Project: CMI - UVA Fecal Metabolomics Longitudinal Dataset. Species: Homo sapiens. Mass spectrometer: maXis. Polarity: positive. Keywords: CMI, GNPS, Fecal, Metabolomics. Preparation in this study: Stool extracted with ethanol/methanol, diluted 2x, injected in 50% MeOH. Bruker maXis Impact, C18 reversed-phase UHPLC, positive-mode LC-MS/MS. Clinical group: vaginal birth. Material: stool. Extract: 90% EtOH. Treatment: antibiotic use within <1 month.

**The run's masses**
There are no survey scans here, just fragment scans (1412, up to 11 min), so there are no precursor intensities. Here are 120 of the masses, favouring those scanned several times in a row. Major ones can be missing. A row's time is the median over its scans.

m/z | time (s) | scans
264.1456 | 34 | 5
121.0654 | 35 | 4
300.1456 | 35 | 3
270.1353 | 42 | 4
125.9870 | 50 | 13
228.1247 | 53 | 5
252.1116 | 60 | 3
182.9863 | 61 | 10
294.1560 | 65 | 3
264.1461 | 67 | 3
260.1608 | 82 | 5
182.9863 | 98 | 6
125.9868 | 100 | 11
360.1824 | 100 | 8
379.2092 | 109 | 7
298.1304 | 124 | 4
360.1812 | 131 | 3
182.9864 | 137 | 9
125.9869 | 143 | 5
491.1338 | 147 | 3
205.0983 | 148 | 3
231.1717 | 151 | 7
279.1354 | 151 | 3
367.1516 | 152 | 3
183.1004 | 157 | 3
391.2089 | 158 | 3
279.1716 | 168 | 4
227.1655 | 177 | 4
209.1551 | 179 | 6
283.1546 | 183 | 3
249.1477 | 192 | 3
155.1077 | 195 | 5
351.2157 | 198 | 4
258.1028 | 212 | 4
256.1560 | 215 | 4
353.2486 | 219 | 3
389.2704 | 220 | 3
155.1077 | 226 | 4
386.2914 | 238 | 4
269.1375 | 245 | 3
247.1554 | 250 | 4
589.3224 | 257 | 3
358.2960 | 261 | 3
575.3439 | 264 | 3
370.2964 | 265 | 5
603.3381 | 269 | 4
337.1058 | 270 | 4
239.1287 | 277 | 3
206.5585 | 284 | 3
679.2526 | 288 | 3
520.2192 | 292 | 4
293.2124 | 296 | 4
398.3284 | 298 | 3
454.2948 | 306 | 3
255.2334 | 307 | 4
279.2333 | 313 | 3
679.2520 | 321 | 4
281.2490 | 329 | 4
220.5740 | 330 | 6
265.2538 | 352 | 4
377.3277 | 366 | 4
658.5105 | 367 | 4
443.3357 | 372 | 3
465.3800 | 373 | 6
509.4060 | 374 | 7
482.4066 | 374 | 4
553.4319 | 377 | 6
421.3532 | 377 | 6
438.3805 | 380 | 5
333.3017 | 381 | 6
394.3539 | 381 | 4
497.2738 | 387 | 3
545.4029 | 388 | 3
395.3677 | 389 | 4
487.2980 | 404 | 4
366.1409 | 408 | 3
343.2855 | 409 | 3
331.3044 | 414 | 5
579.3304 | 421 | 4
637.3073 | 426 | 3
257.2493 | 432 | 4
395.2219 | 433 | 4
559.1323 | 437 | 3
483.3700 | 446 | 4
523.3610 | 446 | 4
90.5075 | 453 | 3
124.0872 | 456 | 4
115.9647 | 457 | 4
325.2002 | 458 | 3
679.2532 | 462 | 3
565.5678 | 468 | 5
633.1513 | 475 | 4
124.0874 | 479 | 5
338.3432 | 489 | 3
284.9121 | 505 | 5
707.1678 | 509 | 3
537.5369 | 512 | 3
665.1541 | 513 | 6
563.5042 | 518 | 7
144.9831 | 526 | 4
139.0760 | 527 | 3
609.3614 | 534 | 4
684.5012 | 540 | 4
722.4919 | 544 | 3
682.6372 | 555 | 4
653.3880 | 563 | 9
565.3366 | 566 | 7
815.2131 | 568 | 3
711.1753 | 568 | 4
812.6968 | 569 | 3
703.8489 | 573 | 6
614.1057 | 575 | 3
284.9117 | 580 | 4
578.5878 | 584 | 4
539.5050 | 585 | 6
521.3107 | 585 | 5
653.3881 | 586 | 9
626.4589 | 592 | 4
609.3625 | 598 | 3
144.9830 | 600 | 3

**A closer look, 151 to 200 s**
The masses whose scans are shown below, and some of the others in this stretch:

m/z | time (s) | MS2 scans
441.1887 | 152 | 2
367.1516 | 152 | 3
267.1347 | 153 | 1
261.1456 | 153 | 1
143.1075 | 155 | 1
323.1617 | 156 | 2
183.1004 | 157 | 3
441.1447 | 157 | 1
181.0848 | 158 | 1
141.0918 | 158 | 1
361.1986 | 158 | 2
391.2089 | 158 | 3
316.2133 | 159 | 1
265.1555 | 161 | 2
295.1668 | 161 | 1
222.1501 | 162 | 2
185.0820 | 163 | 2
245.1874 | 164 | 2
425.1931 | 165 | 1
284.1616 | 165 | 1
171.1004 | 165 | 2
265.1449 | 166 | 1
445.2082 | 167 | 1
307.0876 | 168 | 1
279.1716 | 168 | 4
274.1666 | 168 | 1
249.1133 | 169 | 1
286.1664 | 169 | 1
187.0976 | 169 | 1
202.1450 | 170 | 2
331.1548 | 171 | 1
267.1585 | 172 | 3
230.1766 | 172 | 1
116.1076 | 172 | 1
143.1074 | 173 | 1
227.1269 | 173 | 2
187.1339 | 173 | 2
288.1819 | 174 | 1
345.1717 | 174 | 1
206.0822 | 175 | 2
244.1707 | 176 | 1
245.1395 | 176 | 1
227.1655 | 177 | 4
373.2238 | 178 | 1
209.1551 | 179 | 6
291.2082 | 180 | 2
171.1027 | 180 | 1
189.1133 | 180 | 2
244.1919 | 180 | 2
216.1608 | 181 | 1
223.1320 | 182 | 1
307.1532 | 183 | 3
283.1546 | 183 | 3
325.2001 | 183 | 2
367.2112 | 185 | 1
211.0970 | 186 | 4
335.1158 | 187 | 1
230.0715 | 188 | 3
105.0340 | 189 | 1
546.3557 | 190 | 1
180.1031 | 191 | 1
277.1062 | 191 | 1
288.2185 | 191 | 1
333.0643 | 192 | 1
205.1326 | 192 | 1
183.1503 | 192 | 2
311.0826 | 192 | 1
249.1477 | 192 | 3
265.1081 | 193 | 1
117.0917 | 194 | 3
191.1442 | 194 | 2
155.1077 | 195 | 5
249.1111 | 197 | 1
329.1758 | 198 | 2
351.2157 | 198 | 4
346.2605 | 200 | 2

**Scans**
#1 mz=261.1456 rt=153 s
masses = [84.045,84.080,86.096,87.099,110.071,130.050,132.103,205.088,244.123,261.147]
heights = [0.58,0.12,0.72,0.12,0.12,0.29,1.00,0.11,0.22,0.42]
Losses from the precursor: C5H7NO3 to 132.103. Assigned product ions: 132.103 C6H14NO2+, 130.050 C5H8NO3+, 86.096 C5H12N+, 84.080 C5H10N+, 84.045 C4H6NO+. Tentatively gamma-Glutamylleucine, CC(C)CC(NC(=O)CCC(N)C(=O)O)C(=O)O or a related isomer (C11H20N2O5, [M+H]+). Estimated probability 0.58. Class: Carboxylic acids and derivatives.

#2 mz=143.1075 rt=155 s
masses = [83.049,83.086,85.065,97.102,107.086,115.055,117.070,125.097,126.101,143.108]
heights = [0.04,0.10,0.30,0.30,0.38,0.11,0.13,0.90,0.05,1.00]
Fragments: 125.097 C8H13O+, 107.086 C8H11+, 97.102 C7H13+, 85.065 C5H9O+, 83.086 C6H11+, 83.049 C5H7O+. C8H15O2+; most likely C8H14O2 as [M+H]+. No structure assigned. Estimated probability 0.78.

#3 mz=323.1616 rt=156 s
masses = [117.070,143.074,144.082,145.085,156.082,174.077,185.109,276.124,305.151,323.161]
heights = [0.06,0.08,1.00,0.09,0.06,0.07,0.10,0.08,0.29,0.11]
C16H23N2O5+; most likely C16H22N2O5 as [M+H]+. No structure assigned. Estimated probability 0.96.
Chance of each structure for C16H22N2O5 [M+H]+:
OCC1OC(O)C(NCCc2c[nH]c3ccccc23)C(O)C1O (in silico) 0.07
NCCc1cn(C2OC(CO)C(O)C(O)C2O)c2ccccc12 0.06
OCC1OC(NCCc2c[nH]c3ccccc23)C(O)C(O)C1O (in silico) 0.03
something else 0.84

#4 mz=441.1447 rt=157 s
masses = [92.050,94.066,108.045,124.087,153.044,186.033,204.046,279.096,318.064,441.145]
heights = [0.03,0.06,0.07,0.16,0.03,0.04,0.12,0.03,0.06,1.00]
Peaks explained: 124.087 C6H10N3+, 108.045 C6H6NO+. Tentatively Cc1cc(C)nc(NS(=O)(=O)c2ccc(NC3OC(CO)C(O)C(O)C3O)cc2)n1 (C18H24N4O7S, [M+H]+). Estimated probability 0.70. Class: Benzene and substituted derivatives.
Chance of each structure for C18H24N4O7S [M+H]+:
Cc1cc(C)nc(NS(=O)(=O)c2ccc(NC3OC(CO)C(O)C(O)C3O)cc2)n1 0.70
something else 0.30

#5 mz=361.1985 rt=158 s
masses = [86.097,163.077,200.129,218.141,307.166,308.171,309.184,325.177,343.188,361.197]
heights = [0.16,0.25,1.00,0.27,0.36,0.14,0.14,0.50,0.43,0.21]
Fragment formulas: 325.177 C16H25N2O5+, 200.129 C10H18NO3+. C16H29N2O7+; most likely C16H28N2O7 as [M+H]+. No structure assigned. Estimated probability 0.74.

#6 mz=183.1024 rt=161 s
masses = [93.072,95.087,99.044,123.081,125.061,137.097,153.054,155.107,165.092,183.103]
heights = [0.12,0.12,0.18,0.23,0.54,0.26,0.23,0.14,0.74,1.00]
Peaks explained: 165.092 C10H13O2+, 137.097 C9H13O+, 125.061 C7H9O2+, 123.081 C8H11O+. C10H15O3+; most likely C10H14O3 as [M+H]+. No structure assigned. Estimated probability 0.92.

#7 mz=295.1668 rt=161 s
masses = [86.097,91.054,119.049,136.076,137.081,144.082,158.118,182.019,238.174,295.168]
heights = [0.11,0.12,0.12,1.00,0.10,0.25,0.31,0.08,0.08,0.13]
Fragments: 158.118 C8H16NO2+, 144.082 C10H10N+, 136.076 C8H10NO+, 91.054 C7H7+. Tentatively H-Tyr-Leu-OH, CC(C)CC(NC(=O)C(N)Cc1ccc(O)cc1)C(=O)O or a related isomer (C15H22N2O4, [M+H]+). Estimated probability 0.58. Class: Carboxylic acids and derivatives.
Chance of each structure for C15H22N2O4 [M+H]+:
H-Tyr-Leu-OH, CC(C)CC(NC(=O)C(N)Cc1ccc(O)cc1)C(=O)O 0.09
CCCCC(NC(=O)C(N)Cc1ccc(O)cc1)C(=O)O 0.06
H-Tyr-Ile-OH, CCC(C)C(NC(=O)C(N)Cc1ccc(O)cc1)C(=O)O 0.04
something else 0.81

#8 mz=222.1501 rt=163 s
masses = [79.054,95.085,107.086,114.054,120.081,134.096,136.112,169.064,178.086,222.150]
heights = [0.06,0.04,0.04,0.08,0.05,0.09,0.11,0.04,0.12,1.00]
Assigned product ions: 134.096 C9H12N+, 79.054 C6H7+. Tentative composition C13H20NO2+.

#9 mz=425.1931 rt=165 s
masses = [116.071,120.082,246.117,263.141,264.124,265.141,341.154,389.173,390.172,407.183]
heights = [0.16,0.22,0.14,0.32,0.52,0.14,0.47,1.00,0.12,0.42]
Peaks explained: 407.183 C20H27N2O7+, 389.173 C20H25N2O6+, 264.124 C14H18NO4+, 263.141 C14H19N2O3+, 120.082 C8H10N+, 116.071 C5H10NO2+. C20H29N2O8+; most likely C20H28N2O8 as [M+H]+. No structure assigned. Estimated probability 0.91.
Chance of each structure for C20H28N2O8 [M+H]+:
O=C(CNC(Cc1ccccc1)C(=O)N1CCCC1C(=O)O)C(O)C(O)C(O)CO (in silico) 0.13
O=C(O)C1CCCN1C(=O)C(Cc1ccccc1)NCC1(O)OC(CO)C(O)C1O (in silico) 0.04
something else 0.83

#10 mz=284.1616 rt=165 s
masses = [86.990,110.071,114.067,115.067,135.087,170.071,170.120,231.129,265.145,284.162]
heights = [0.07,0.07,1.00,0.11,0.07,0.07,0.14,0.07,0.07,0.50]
Fragments with one fitting formula: 110.071 C5H8N3+. Formula: undetermined. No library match.

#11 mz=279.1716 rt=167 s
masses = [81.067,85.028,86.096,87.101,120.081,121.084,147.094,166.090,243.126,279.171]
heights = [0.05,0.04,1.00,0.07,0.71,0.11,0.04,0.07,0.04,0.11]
Assigned product ions: 120.081 C8H10N+, 86.096 C5H12N+, 85.028 C4H5O2+. Tentatively H-Leu-Phe-OH, CC(C)CC(N)C(=O)NC(Cc1ccccc1)C(=O)O or a related isomer (C15H22N2O3, [M+H]+). Estimated probability 0.50. Class: Carboxylic acids and derivatives.

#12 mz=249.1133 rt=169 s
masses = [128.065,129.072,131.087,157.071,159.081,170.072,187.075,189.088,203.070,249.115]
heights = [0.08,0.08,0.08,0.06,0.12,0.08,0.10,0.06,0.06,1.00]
Peaks explained: 187.075 C12H11O2+, 159.081 C11H11O+. Ion formula C14H17O4+; adduct and structure open.

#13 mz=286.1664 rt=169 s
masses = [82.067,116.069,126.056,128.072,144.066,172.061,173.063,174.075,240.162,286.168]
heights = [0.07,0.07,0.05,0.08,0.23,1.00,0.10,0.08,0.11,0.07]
Losses from the precursor: CH2O2 to 240.162. C14H24NO5+; most likely C14H23NO5 as [M+H]+. No structure assigned. This scan alone may not settle the call. Estimated probability 0.75.

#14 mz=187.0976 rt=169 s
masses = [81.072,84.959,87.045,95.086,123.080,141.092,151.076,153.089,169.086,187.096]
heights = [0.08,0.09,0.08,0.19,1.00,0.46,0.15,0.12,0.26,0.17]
Losses from the precursor: H2O to 169.086, 2 H2O to 151.076, CH2O2 to 141.092. C9H15O4+; most likely C9H14O4 as [M+H]+. No structure assigned. This scan alone may not settle the call. Estimated probability 0.91.

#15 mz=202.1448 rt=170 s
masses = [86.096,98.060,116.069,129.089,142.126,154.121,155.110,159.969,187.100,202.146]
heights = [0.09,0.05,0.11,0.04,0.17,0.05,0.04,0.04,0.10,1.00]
C10H20NO3+; most likely C10H19NO3 as [M+H]+. No structure assigned.

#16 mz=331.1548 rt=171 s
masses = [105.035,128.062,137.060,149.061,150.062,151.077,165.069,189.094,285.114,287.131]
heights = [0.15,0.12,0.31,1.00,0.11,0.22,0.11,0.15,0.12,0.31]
Losses from the precursor: C2H6O to 285.114. Tentative composition C19H23O5+. This scan alone may not settle the call. Estimated probability 0.81.

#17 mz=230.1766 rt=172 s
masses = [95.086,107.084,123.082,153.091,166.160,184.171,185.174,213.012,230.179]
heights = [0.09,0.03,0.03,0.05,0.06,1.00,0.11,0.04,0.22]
Fragments: 184.171 C11H22NO+, 95.086 C7H11+. C12H24NO3+; most likely C12H23NO3 as [M+H]+. No structure assigned. Estimated probability 0.91. Class: Carboxylic acids and derivatives.

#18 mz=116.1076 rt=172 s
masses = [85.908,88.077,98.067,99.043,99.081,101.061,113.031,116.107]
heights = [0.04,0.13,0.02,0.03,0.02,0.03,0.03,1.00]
Fragments: 99.081 C6H11O+, 88.077 C4H10NO+. Ion formula C6H14NO+; adduct and structure open. Estimated probability 1.00.

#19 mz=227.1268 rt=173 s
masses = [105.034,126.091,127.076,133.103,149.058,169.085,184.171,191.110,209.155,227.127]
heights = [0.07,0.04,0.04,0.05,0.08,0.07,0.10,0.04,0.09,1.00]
Ion formula C10H20NaO4+; adduct and structure open. This ion alone may not settle the call.

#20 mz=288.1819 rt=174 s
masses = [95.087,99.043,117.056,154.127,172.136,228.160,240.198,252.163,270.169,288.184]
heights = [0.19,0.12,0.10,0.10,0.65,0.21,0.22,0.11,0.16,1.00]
Losses from the precursor: C2H4O2 to 228.160. Assigned product ions: 228.160 C12H22NO3+, 117.056 C5H9O3+, 95.087 C7H11+. Ion formula C14H26NO5+; adduct and structure open.

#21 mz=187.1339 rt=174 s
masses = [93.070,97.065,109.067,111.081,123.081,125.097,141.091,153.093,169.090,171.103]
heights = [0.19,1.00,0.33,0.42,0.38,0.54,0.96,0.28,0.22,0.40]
Losses from the precursor: C2H6O to 141.091. Assigned product ions: 141.091 C8H13O2+, 125.097 C8H13O+, 97.065 C6H9O+. C10H19O3+; most likely C10H18O3 as [M+H]+. No structure assigned. Estimated probability 0.81.

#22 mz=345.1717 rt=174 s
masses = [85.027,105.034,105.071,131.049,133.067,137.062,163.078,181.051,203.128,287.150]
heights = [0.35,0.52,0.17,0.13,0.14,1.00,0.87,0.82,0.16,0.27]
Ion formula C20H25O5+; adduct and structure open. Much of the strong signal is not assigned to this ion.

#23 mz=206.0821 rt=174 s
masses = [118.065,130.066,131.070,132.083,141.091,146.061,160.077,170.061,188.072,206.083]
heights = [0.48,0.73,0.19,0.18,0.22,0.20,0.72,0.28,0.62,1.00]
Assigned ions: 188.072 C11H10NO2+, 170.061 C11H8NO+, 160.077 C10H10NO+, 146.061 C9H8NO+, 130.066 C9H8N+, 118.065 C8H8N+. C11H11NO3, [M+H]+: Indolelactic acid or an isomer (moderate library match). c12ccccc1c(CC(O)C(=O)O)c[nH]2. Class: Organoheterocyclic compounds > Indoles and derivatives.

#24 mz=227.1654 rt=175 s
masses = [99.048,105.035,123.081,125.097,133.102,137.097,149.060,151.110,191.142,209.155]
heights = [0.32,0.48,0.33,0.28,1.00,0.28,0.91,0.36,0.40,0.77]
Losses from the precursor: H2O to 209.155. Fragments with one fitting formula: 137.097 C9H13O+, 125.097 C8H13O+. Formula: undetermined. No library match.

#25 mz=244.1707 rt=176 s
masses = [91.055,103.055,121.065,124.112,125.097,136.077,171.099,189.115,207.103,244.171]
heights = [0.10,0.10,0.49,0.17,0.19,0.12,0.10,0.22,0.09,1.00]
Peaks explained: 125.097 C8H13O+, 124.112 C8H14N+, 121.065 C8H9O+. Ion formula C16H22NO+; adduct and structure open. Estimated probability 0.96.

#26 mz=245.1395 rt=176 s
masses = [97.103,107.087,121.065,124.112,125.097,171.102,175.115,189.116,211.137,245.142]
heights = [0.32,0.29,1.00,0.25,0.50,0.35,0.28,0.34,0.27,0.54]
Fragments: 171.102 C9H15O3+, 125.097 C8H13O+, 121.065 C8H9O+, 97.103 C7H13+. Tentative composition C12H21O5+. Estimated probability 0.59.
Chance of each structure for C12H20O5 [M+H]+:
[(3R,5S)-2-acetyloxy-5-butan-2-yloxolan-3-yl] acetate, CCC(C)C1CC(OC(C)=O)C(OC(C)=O)O1 0.07
CCC1(C)OC(OC(C)=O)C(OC(C)=O)C1C 0.05
CCC(CC(O)CCC1OC(=O)C1C)OC=O 0.05
something else 0.83

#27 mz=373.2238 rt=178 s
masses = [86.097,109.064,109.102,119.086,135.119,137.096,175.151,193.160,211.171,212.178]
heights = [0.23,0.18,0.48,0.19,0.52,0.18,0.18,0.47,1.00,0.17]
Losses from the precursor: C6H10O5 to 211.171, C6H12O6 to 193.160. Fragments with one fitting formula: 119.086 C9H11+, 109.102 C8H13+, 86.097 C5H12N+. Possible markers: 86.097 (leucine or isoleucine immonium). Formula: undetermined. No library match.

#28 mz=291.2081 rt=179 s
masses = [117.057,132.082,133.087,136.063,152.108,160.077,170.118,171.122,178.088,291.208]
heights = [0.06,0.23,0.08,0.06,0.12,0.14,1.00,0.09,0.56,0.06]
Peaks explained: 178.088 C10H12NO2+, 170.118 C9H16NO2+, 132.082 C9H10N+. Tentative composition C17H27N2O2+. Estimated probability 0.81.

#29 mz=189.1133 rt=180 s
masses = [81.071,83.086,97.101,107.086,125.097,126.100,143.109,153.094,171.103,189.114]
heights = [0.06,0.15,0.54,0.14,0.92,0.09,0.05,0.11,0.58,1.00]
Neutral losses: H2O (water) to 171.103. C9H16O4, seen as [M+H]+. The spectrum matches Azelaic acid, O=C(O)CCCCCCCC(=O)O (MSI level 2).

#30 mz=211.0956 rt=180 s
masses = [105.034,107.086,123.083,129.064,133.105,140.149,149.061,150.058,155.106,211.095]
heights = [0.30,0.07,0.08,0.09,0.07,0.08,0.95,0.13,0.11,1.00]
Tentative composition C9H16NaO4+. This scan alone may not settle the call.

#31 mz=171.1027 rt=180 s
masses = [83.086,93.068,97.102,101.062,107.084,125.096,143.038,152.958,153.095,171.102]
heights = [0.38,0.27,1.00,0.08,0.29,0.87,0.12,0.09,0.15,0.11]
Elutes with scan 29, and together they fit one molecule, C9H16O4, as [M+H]+ there and [M+H-H2O]+ here. The ion is then C9H15O3+.

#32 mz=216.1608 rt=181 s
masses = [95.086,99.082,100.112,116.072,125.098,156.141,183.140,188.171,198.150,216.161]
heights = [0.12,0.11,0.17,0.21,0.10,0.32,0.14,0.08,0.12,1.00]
Losses from the precursor: H2O to 198.150, C2H4O2 to 156.141, C3H9NO2 to 125.098. Assigned product ions: 116.072 C5H10NO2+, 100.112 C6H14N+, 95.086 C7H11+. C11H22NO3+; most likely C11H21NO3 as [M+H]+. No structure assigned.

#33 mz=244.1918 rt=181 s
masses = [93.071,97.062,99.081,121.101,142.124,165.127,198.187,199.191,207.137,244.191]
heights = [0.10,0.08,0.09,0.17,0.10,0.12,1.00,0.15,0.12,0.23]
Assigned product ions: 198.187 C12H24NO+, 165.127 C11H17O+, 142.124 C8H16NO+, 121.101 C9H13+. Ion formula C13H26NO3+; adduct and structure open. Estimated probability 0.98.

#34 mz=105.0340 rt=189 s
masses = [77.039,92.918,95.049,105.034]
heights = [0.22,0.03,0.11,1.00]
Ion formula C7H5O+; adduct and structure open. Estimated probability 0.97.
Chance of each structure for C7H4O [M+H]+:
bicyclo[3.1.0]hexa-1,3,5-triene-2-carbaldehyde, O=Cc1ccc2cc1-2 0.04
bicyclo[2.2.1]hepta-1(6),3,5-trien-2-one, O=C1C=C2C=C=C1C2 0.04
hept-1-en-3,5-diyn-1-one, CC#CC#CC=C=O 0.04
something else 0.88

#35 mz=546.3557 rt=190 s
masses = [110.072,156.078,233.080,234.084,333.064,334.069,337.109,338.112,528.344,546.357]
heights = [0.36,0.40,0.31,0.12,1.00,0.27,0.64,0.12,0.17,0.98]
Losses from the precursor: H2O to 528.344. Fragment formulas: 528.344 C30H46N3O5+, 110.072 C5H8N3+. Tentative composition C30H48N3O6+.

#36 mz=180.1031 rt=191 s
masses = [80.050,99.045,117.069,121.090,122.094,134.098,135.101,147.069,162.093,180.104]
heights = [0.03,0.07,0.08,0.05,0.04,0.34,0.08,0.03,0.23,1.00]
Fragment formulas: 162.093 C10H12NO+, 134.098 C9H12N+. Ion formula C10H14NO2+; adduct and structure open. Estimated probability 1.00.
Chance of each structure for C10H13NO2 [M+H]+:
fusaric acid, CCCCc1ccc(C(=O)O)nc1 0.10
2-hydroxy-2-phenylbutanamide, CCC(O)(C(N)=O)c1ccccc1 0.05
something else 0.85

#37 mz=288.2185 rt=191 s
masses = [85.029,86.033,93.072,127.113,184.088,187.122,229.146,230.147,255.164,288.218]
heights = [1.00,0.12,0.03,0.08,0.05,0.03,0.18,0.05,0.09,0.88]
Ion formula C15H30NO4+; adduct and structure open. Estimated probability 1.00. Class: Fatty Acyls.

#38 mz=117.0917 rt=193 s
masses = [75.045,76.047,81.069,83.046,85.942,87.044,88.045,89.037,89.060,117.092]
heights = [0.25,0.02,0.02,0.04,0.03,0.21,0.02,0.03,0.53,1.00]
Peaks explained: 89.060 C4H9O2+, 87.044 C4H7O2+, 75.045 C3H7O2+. C6H13O2+; most likely C6H12O2 as [M+H]+. No structure assigned. Estimated probability 0.97. Class: Fatty Acyls.
Chance of each structure for C6H12O2 [M+H]+:
hexanoate, CCCCCC(=O)O 0.37
4-Methylvaleric acid, CC(C)CCC(=O)O 0.07
2-Methylvaleric Acid, CCCC(C)C(=O)O 0.04
2,2-dimethylbutyric acid, CCC(C)(C)C(=O)O 0.03
2-ethylbutyric acid, CCC(CC)C(=O)O 0.03
something else 0.46

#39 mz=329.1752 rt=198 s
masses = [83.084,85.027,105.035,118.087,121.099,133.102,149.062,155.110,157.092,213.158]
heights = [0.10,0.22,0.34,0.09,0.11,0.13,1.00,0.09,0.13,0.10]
Tentative composition C20H25O4+. Much of the strong signal is not assigned to this ion.

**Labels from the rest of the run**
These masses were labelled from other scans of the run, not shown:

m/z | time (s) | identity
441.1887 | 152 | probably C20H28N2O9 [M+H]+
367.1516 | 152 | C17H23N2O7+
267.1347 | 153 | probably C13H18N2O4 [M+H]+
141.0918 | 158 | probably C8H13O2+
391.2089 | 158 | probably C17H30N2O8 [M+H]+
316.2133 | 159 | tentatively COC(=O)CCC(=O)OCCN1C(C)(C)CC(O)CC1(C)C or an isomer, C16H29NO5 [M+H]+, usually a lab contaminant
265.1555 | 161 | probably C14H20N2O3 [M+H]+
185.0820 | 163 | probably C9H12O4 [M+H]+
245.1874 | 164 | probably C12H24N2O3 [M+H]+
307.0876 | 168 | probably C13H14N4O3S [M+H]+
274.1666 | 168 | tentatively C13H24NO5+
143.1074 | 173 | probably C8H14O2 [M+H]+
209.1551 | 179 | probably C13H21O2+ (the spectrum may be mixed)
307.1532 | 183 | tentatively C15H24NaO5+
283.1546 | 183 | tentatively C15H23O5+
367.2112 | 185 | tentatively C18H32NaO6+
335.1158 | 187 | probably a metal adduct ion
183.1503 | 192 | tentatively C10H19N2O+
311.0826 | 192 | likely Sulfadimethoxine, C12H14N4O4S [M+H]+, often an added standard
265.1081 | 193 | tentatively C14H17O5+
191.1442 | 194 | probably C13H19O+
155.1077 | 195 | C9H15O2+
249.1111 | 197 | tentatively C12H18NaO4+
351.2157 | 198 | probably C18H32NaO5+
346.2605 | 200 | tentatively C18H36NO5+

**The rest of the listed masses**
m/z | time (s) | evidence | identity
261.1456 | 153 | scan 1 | tentatively gamma-Glutamylleucine or an isomer, C11H20N2O5 [M+H]+
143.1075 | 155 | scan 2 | probably C8H14O2 [M+H]+
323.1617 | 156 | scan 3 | probably C16H22N2O5 [M+H]+
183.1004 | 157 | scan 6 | probably C10H14O3 [M+H]+
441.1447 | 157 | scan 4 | tentatively Cc1cc(C)nc(NS(=O)(=O)c2ccc(NC3OC(CO)C(O)C(O)C3O)cc2)n1, C18H24N4O7S [M+H]+
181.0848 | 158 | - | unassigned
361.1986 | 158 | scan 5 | probably C16H28N2O7 [M+H]+
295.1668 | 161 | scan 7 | tentatively H-Tyr-Leu-OH or an isomer, C15H22N2O4 [M+H]+
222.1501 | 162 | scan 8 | tentatively C13H20NO2+
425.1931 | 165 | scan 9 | probably C20H28N2O8 [M+H]+
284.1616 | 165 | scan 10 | unassigned
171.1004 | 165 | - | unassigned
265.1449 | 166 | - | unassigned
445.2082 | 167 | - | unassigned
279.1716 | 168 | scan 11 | tentatively H-Leu-Phe-OH or an isomer, C15H22N2O3 [M+H]+
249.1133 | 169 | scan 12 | probably C14H17O4+
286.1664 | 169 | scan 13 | probably C14H23NO5 [M+H]+
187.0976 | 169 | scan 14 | probably C9H14O4 [M+H]+
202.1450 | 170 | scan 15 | probably C10H19NO3 [M+H]+
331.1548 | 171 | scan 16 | tentatively C19H23O5+
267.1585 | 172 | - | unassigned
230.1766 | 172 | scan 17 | probably C12H23NO3 [M+H]+
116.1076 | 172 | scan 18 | C6H14NO+
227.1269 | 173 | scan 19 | probably C10H20NaO4+
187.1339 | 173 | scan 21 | probably C10H18O3 [M+H]+
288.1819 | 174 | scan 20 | probably C14H26NO5+
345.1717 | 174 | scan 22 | probably C20H25O5+ (the spectrum may be mixed)
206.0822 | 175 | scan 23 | tentatively Indolelactic acid or an isomer, C11H11NO3 [M+H]+
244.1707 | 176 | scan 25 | C16H22NO+
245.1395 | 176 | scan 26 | tentatively C12H21O5+
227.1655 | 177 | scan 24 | unassigned
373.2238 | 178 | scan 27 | unassigned
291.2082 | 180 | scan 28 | tentatively C17H27N2O2+
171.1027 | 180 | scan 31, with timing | probably [M+H-H2O]+ of the molecule that gives 189.1133 (putatively Azelaic acid)
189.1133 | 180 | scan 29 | putatively Azelaic acid, C9H16O4 [M+H]+
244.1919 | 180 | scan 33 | C13H26NO3+
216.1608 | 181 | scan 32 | probably C11H21NO3 [M+H]+
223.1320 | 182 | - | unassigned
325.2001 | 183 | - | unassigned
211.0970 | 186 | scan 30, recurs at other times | tentatively C9H16NaO4+ (perhaps background, or a peak's tail)
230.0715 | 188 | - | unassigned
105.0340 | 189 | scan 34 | C7H5O+
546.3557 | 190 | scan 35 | tentatively C30H48N3O6+
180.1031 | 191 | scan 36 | C10H14NO2+
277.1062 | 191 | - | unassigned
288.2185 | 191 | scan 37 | C15H30NO4+
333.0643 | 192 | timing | probably [M+Na]+ of the molecule that gives 311.0826 (likely Sulfadimethoxine), often an added standard
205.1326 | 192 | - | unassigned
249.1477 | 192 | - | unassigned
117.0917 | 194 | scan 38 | probably C6H12O2 [M+H]+
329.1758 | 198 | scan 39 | tentatively C20H25O4+ (the spectrum may be mixed)

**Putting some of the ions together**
- At 180 s, 2 masses probably come from one molecule, putatively Azelaic acid (C9H16O4): 189.1133 [M+H]+ and 171.1027 [M+H-H2O]+.
- At 192 s, 2 masses probably come from one molecule, likely Sulfadimethoxine (C12H14N4O4S), often an added standard: 311.0826 [M+H]+ and 333.0643 [M+Na]+.